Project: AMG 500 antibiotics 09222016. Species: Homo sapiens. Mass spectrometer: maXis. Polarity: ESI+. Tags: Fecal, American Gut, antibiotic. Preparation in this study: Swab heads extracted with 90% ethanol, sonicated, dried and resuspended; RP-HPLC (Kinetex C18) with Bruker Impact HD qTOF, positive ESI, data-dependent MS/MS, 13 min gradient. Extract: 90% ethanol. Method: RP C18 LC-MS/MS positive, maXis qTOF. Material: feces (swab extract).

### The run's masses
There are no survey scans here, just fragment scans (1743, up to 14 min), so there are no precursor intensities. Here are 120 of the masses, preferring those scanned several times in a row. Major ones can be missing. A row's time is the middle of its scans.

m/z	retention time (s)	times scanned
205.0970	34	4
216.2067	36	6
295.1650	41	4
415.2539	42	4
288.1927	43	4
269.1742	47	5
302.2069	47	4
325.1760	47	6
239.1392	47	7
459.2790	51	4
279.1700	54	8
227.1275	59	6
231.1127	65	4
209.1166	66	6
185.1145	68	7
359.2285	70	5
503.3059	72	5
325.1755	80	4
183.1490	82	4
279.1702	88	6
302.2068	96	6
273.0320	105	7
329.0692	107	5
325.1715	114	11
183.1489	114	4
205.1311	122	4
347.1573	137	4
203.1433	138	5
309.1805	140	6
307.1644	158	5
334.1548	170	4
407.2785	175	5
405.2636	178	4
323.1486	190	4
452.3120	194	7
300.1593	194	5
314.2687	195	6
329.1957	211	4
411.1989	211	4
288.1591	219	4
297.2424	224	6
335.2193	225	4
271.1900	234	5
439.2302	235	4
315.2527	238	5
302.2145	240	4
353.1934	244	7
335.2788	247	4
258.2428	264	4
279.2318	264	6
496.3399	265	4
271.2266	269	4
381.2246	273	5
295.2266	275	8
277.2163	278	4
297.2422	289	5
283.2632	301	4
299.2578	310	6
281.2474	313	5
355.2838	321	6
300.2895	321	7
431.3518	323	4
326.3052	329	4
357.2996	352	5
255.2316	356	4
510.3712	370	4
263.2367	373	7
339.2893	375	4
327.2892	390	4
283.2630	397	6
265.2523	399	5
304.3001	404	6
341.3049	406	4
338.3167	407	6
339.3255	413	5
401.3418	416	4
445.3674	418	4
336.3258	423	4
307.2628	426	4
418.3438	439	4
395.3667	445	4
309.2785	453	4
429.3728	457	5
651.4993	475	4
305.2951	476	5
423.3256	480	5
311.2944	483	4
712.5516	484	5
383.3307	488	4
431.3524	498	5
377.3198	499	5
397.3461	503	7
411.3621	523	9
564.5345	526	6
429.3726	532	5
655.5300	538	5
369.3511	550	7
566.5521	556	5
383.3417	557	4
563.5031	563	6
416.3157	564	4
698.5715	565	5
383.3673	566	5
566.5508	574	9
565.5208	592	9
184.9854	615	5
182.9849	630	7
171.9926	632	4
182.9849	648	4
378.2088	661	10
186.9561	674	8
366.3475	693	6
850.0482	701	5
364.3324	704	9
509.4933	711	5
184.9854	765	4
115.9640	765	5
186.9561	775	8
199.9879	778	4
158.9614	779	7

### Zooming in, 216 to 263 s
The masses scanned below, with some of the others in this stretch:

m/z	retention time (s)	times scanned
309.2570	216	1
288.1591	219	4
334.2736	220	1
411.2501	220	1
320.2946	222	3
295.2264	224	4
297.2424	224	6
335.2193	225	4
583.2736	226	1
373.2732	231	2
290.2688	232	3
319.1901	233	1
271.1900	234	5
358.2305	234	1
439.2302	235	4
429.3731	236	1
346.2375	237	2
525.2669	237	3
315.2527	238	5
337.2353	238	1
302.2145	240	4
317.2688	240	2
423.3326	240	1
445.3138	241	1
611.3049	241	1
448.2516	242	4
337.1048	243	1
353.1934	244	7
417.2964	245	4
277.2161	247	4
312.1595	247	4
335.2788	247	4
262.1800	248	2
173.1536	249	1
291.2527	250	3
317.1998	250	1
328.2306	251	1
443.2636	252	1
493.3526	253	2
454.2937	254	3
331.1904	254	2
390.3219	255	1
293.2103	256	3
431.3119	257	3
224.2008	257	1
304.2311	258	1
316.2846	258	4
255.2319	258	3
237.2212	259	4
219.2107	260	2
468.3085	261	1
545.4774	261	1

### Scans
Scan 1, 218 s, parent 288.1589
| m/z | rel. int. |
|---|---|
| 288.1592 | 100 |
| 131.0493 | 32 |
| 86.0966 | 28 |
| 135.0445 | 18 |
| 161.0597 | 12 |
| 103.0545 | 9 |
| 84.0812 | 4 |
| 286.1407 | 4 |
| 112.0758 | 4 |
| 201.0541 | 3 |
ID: Likely formula C17H21NO3 ([M+H]+, ion C17H22NO3+). Estimated probability 0.98. Class: Benzodioxoles.
Fragment ions: 288.1592 C17H22NO3+ precursor; 201.0541 C12H9O3+; 161.0597 C10H9O2+; 135.0445 C8H7O2+; 131.0493 C9H7O+; 112.0758 C6H10NO+; 103.0545 C8H7+; 86.0966 C5H12N+; 84.0812 C5H10N+
Candidates for C17H21NO3 [M+H]+, with the chance of each: 5-(1,3-benzodioxol-5-yl)-1-piperidin-1-ylpent-4-en-1-one, O=C(CCC=Cc1ccc2c(c1)OCO2)N1CCCCC1 (in silico), p=0.15; other, p=0.85

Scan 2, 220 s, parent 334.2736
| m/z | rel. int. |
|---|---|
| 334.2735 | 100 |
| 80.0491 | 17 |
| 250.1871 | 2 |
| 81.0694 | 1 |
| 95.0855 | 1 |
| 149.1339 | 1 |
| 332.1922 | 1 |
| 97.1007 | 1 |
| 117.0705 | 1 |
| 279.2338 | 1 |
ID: Ion formula C21H36NO2+; adduct and structure open. Estimated probability 0.96.
Fragment ions: 334.2735 C21H36NO2+ precursor; 117.0705 C9H9+; 97.1007 C7H13+; 95.0855 C7H11+; 81.0694 C6H9+; 80.0491 C5H6N+

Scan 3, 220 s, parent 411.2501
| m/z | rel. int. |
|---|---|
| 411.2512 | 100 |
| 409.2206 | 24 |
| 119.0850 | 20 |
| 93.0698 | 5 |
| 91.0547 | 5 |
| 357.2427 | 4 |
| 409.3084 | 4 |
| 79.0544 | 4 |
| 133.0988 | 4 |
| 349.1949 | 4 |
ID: Best ion formula, uncertain: C24H36NaO4+.

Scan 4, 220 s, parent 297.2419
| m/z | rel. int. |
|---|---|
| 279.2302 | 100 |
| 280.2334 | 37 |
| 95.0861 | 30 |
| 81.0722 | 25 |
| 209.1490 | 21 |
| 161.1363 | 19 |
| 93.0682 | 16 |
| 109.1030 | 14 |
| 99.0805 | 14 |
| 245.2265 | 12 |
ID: Ion formula C18H33O3+; adduct and structure open. Much of the strong signal is not assigned to this ion.

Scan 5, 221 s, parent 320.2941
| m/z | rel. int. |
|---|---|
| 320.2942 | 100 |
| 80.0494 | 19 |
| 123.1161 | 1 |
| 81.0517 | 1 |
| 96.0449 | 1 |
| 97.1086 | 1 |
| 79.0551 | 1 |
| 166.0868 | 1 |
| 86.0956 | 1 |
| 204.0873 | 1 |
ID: Best ion formula, uncertain: C21H38NO+. Estimated probability 0.86.
Fragment ions: 320.2942 C21H38NO+ precursor; 123.1161 C9H15+; 96.0449 C5H6NO+; 80.0494 C5H6N+

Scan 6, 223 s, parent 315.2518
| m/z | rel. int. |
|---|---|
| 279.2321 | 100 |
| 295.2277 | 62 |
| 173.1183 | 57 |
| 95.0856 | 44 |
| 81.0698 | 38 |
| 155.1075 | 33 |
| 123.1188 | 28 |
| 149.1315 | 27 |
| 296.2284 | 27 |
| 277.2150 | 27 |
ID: Best ion formula, uncertain: C18H35O4+.

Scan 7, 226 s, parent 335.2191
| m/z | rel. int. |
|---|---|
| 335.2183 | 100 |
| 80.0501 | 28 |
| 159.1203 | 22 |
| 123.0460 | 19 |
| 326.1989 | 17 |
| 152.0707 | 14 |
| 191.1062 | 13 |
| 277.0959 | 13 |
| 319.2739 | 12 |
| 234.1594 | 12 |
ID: Best ion formula, uncertain: C18H32NaO4+. This scan alone may not settle the call.

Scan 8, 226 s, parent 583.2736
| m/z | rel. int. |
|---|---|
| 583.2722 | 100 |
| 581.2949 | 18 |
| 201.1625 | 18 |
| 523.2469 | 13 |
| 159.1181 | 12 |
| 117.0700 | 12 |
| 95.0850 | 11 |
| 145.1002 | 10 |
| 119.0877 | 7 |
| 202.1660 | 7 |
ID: Best ion formula, uncertain: C29H43O12+.

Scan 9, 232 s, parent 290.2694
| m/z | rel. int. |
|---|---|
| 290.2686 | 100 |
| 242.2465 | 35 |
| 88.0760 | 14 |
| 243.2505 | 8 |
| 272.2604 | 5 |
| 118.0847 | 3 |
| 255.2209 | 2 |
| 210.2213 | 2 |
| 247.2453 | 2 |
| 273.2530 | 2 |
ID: Ion formula C16H36NO3+; adduct and structure open. This scan alone may not settle the call.

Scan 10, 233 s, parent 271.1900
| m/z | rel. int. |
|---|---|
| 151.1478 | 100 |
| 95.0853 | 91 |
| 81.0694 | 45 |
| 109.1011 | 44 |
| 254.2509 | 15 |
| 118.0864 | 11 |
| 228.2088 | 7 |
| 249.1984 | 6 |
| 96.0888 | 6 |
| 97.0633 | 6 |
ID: Likely formula C15H26O4 ([M+H]+, ion C15H27O4+). This scan alone may not settle the call. Estimated probability 0.84.
Fragment ions: 151.1478 C11H19+; 109.1011 C8H13+; 95.0853 C7H11+; 81.0694 C6H9+

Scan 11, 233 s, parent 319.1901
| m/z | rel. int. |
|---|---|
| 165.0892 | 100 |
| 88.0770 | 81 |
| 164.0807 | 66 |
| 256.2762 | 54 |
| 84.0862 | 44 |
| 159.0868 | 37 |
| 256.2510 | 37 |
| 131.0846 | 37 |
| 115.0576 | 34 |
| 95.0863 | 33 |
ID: Best ion formula, uncertain: C19H27O4+.

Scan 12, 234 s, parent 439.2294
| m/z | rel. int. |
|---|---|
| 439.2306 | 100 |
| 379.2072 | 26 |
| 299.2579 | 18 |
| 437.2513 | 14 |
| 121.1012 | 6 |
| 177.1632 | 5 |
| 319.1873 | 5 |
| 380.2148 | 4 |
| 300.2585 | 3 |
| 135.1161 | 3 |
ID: Likely formula C21H36O8 ([M+Na]+, ion C21H36NaO8+).

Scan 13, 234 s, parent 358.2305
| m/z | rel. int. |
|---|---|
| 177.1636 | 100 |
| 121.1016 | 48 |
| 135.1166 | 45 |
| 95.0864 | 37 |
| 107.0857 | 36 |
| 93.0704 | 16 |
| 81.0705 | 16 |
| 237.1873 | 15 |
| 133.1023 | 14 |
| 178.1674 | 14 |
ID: Best ion formula, uncertain: C19H33O6+. The selected precursor is its M+1 isotope peak. Estimated probability 0.78.

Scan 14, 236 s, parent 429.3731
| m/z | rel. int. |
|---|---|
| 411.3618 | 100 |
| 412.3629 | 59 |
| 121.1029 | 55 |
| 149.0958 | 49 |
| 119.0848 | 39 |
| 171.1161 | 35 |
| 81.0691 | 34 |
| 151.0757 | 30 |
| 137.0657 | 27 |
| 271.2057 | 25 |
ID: Mass differences fit H2O to 411.3618. By mass alone: 151.0757 C9H11O2+, 149.0958 C10H13O+.

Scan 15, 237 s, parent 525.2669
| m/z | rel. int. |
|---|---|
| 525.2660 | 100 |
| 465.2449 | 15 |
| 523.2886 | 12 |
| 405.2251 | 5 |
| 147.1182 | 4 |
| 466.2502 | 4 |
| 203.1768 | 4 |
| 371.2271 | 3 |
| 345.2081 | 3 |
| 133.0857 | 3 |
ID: Mass differences fit C2H4O2 to 465.2449. By mass alone: 133.0857 C6H13O3+.

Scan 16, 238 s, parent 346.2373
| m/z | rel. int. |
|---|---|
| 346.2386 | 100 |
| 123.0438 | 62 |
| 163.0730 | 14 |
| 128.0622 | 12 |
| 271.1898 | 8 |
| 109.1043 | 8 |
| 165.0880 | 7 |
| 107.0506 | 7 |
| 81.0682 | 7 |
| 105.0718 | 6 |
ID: Ion formula C21H32NO3+; adduct and structure open. Estimated probability 0.97.
Fragment ions: 346.2386 C21H32NO3+ precursor; 128.0622 C10H8+•; 123.0438 C7H7O2+

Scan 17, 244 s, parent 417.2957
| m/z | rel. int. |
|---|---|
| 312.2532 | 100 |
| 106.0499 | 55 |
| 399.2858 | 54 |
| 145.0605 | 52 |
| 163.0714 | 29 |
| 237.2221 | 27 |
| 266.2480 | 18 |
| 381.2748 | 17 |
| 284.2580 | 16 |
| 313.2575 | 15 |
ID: Likely formula C21H40N2O6 ([M+H]+, ion C21H41N2O6+). Estimated probability 0.98. Class: Carboxylic acids and derivatives.
Fragment ions: 399.2858 C21H39N2O5+; 381.2748 C21H37N2O4+; 312.2532 C18H34NO3+; 284.2580 C17H34NO2+; 266.2480 C17H32NO+; 237.2221 C16H29O+; 163.0714 C5H11N2O4+; 145.0605 C5H9N2O3+; 106.0499 C3H8NO3+
Candidates for C21H40N2O6 [M+H]+, with the chance of each: CCCCCCCCCCCCCC(O)CC(=O)NCC(=O)NC(CO)C(=O)O (in silico), p=0.20; CC(C)CCCCCCCCCCC(O)CC(=O)NCC(=O)NC(CO)C(=O)O (in silico), p=0.04; other, p=0.76

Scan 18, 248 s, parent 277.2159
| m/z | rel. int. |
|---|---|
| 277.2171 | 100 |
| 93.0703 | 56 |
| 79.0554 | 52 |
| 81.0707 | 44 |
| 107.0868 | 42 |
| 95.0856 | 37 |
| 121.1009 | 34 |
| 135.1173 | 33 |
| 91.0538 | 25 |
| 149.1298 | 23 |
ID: Ion formula C18H29O2+; adduct and structure open. Estimated probability 1.00.
Fragment ions: 277.2171 C18H29O2+ precursor; 135.1173 C10H15+; 121.1009 C9H13+; 95.0856 C7H11+; 93.0703 C7H9+; 91.0538 C7H7+; 81.0707 C6H9+

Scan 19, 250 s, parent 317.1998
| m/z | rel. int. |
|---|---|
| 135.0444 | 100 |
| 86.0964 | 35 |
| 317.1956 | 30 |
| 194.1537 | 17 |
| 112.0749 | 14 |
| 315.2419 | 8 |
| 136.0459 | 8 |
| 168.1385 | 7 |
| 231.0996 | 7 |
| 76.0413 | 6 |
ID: By mass alone: 168.1385 C10H18NO+, 86.0964 C5H12N+. Ranked ion formulas (unconfirmed): C14H29N4O2S+, score 0.14.

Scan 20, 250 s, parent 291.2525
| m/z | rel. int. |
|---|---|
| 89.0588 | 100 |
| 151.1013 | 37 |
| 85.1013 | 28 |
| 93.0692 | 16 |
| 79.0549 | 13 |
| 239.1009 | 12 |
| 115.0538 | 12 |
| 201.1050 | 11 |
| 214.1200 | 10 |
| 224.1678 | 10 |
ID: Likely formula C16H34O4 ([M+H]+, ion C16H35O4+). Estimated probability 0.87. Class: Organooxygen compounds.
Fragment ions: 93.0692 C7H9+; 85.1013 C6H13+; 79.0549 C6H7+
Candidates for C16H34O4 [M+H]+, with the chance of each: 2-[2-(2-decoxyethoxy)ethoxy]ethanol, CCCCCCCCCCOCCOCCOCCO, p=0.39; other, p=0.61

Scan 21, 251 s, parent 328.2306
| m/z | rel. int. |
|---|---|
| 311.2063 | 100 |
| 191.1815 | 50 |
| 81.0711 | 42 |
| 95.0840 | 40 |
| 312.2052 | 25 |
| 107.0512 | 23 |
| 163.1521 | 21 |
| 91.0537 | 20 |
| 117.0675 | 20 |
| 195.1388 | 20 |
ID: By mass alone: 91.0537 C7H7+.

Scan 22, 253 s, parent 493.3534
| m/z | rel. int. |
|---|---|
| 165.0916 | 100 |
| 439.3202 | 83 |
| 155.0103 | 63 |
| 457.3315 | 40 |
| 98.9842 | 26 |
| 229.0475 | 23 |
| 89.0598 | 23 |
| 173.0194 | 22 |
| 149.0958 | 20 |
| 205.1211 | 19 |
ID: Likely formula C29H48O6 ([M+H]+, ion C29H49O6+). Estimated probability 0.85. Class: Prenol lipids.
Fragment ions: 457.3315 C29H45O4+; 439.3202 C29H43O3+; 165.0916 C10H13O2+; 149.0958 C10H13O+

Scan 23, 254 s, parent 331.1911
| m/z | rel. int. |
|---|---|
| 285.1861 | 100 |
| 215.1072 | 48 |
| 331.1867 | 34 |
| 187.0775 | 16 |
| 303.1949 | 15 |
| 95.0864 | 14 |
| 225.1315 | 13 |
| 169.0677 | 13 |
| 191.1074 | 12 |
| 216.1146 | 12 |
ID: Tentatively Carnosol, CC(C)c1cc2c(c(O)c1O)C13CCCC(C)(C)C1CC2OC3=O (C20H26O4, [M+H]+).

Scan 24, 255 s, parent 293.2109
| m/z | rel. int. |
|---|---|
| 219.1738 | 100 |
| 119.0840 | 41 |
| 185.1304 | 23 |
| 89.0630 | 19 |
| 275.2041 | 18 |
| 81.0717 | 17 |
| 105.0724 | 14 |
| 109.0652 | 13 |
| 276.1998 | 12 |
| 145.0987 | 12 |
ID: Ion formula C18H29O3+; adduct and structure open.

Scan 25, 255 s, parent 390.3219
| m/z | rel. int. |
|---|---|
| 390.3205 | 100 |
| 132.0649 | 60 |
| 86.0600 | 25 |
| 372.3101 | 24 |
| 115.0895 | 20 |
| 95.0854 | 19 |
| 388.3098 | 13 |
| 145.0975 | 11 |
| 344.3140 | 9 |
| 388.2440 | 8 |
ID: Ranked ion formulas (unconfirmed): C21H44NO5+, score 0.83. Top candidate: [M+H]+ of C21H43NO5. Assuming C21H44NO5+: assigned product ions: 372.3101 C21H42NO4+, 132.0649 C5H10NO3+, 95.0854 C7H11+, 86.0600 C4H8NO+.

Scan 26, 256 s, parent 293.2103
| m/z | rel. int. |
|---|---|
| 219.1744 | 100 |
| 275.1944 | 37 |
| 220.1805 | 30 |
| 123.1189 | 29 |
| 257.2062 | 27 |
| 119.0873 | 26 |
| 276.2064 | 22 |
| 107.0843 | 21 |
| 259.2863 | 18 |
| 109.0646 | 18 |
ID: Best ion formula, uncertain: C18H29O3+. Much of the strong signal is not assigned to this ion.

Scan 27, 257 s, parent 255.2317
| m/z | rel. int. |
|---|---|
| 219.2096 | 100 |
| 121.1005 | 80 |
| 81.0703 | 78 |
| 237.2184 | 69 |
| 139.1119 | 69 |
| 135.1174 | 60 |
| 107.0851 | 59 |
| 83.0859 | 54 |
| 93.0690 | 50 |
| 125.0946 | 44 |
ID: Ion formula C16H31O2+; adduct and structure open.

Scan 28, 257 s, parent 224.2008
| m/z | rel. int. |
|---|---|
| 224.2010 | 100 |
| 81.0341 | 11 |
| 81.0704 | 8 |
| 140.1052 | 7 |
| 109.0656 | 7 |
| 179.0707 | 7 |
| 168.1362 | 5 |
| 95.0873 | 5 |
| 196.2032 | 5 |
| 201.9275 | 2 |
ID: Best ion formula, uncertain: C14H26NO+.

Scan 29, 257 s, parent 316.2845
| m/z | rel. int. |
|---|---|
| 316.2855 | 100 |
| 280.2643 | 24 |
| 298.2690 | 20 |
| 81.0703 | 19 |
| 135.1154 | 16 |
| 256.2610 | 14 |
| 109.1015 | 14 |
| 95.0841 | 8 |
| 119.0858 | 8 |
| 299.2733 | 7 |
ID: Ion formula C18H38NO3+; adduct and structure open.

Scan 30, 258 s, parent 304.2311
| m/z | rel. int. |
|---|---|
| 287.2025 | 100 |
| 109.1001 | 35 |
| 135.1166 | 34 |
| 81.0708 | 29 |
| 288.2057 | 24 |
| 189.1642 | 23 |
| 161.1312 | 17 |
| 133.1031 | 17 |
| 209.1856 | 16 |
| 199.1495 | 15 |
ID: No annotation.

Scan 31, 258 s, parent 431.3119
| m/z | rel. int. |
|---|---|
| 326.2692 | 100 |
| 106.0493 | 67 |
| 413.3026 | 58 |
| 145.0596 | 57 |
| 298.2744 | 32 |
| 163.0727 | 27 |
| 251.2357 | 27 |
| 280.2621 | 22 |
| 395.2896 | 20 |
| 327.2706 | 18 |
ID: Likely formula C22H42N2O6 ([M+H]+, ion C22H43N2O6+).

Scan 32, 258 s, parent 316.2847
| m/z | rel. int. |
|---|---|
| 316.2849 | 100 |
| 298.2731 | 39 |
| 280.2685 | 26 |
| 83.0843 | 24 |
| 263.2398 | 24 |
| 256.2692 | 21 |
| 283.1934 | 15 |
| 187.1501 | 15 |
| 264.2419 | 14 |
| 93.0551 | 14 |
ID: Best ion formula, uncertain: C18H38NO3+. Much of the strong signal is not assigned to this ion.

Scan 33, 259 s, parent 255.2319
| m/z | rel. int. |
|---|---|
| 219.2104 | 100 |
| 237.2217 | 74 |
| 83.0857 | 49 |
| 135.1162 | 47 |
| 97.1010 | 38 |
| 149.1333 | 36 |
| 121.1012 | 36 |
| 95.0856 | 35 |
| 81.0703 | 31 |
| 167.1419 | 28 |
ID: Ion formula C16H31O2+; adduct and structure open. Estimated probability 1.00.
Fragment ions: 237.2217 C16H29O+; 219.2104 C16H27+; 135.1162 C10H15+; 121.1012 C9H13+; 97.1010 C7H13+; 95.0856 C7H11+; 83.0857 C6H11+; 81.0703 C6H9+

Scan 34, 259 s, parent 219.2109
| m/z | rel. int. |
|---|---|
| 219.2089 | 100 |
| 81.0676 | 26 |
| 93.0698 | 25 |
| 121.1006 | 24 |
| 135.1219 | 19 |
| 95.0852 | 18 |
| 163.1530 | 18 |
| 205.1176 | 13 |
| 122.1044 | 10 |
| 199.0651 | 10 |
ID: By mass alone: 121.1006 C9H13+, 95.0852 C7H11+, 93.0698 C7H9+.

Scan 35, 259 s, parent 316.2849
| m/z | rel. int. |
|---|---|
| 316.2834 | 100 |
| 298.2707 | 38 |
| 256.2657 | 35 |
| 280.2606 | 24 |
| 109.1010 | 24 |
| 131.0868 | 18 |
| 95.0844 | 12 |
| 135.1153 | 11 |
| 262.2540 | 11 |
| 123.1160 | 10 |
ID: Best ion formula, uncertain: C18H38NO3+. This scan alone may not settle the call.

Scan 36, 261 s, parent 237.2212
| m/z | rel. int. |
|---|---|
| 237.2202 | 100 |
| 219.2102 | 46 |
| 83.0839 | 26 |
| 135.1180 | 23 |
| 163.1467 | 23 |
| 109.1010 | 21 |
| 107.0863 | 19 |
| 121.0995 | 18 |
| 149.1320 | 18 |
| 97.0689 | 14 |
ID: Mass differences fit H2O to 219.2102. By mass alone: 149.1320 C11H17+, 109.1010 C8H13+.

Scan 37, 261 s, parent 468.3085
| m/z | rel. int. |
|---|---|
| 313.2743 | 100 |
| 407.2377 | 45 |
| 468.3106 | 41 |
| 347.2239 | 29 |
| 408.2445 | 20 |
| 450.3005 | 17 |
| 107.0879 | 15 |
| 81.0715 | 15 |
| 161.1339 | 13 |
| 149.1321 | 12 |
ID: Ion formula C22H47NO7P+; adduct and structure open. Estimated probability 0.95. Class: Glycerophospholipids. This scan alone may not settle the call.
Fragment ions: 468.3106 C22H47NO7P+ precursor; 313.2743 C19H37O3+; 149.1321 C11H17+

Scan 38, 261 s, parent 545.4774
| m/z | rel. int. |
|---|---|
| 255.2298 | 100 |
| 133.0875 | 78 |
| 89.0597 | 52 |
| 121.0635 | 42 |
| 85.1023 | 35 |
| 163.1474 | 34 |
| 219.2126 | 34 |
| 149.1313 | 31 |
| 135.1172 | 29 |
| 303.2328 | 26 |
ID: By mass alone: 135.1172 C10H15+, 89.0597 C4H9O2+.

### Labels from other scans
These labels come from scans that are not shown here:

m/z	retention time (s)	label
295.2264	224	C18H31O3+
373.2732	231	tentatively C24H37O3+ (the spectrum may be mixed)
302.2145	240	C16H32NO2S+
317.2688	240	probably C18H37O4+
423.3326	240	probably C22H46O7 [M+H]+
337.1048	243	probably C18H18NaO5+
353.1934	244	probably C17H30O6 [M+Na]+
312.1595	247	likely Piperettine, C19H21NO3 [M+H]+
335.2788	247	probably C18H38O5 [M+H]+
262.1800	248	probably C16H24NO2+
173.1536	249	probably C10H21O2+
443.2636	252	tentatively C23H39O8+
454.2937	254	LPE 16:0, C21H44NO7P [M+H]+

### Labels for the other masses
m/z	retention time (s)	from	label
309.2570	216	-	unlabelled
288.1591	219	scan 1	probably C17H21NO3 [M+H]+
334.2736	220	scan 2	C21H36NO2+
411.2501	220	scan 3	tentatively C24H36NaO4+
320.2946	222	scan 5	tentatively C21H38NO+
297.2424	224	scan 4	probably C18H33O3+ (the spectrum may be mixed)
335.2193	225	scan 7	tentatively C18H32NaO4+
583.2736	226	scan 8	tentatively C29H43O12+
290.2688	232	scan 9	probably C16H36NO3+
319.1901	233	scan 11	tentatively C19H27O4+
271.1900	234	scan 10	probably C15H26O4 [M+H]+
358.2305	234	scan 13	perhaps an isotope peak of C19H33O6+
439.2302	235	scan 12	probably C21H36O8 [M+Na]+
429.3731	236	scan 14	unlabelled
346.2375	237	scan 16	C21H32NO3+
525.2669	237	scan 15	unlabelled
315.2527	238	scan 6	tentatively C18H35O4+
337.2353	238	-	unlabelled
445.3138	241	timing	probably [M+Na]+ of the molecule that gives 423.3326 (C22H46O7)
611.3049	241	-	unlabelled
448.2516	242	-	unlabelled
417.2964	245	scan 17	probably C21H40N2O6 [M+H]+
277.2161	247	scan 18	C18H29O2+
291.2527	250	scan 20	probably C16H34O4 [M+H]+
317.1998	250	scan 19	unlabelled
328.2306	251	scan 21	unlabelled
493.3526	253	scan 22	probably C29H48O6 [M+H]+
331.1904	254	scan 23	tentatively Carnosol, C20H26O4 [M+H]+
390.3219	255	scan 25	unlabelled
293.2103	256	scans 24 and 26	probably C18H29O3+
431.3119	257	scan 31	probably C22H42N2O6 [M+H]+
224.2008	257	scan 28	tentatively C14H26NO+
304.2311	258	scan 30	unlabelled
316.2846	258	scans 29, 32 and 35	probably C18H38NO3+
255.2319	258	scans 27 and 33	probably C16H31O2+
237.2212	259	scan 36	unlabelled
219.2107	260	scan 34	unlabelled
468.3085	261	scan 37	probably C22H47NO7P+
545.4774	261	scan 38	unlabelled

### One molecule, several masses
- At 240 s, 2 masses probably come from one molecule, C22H46O7: 423.3326 [M+H]+ and 445.3138 [M+Na]+.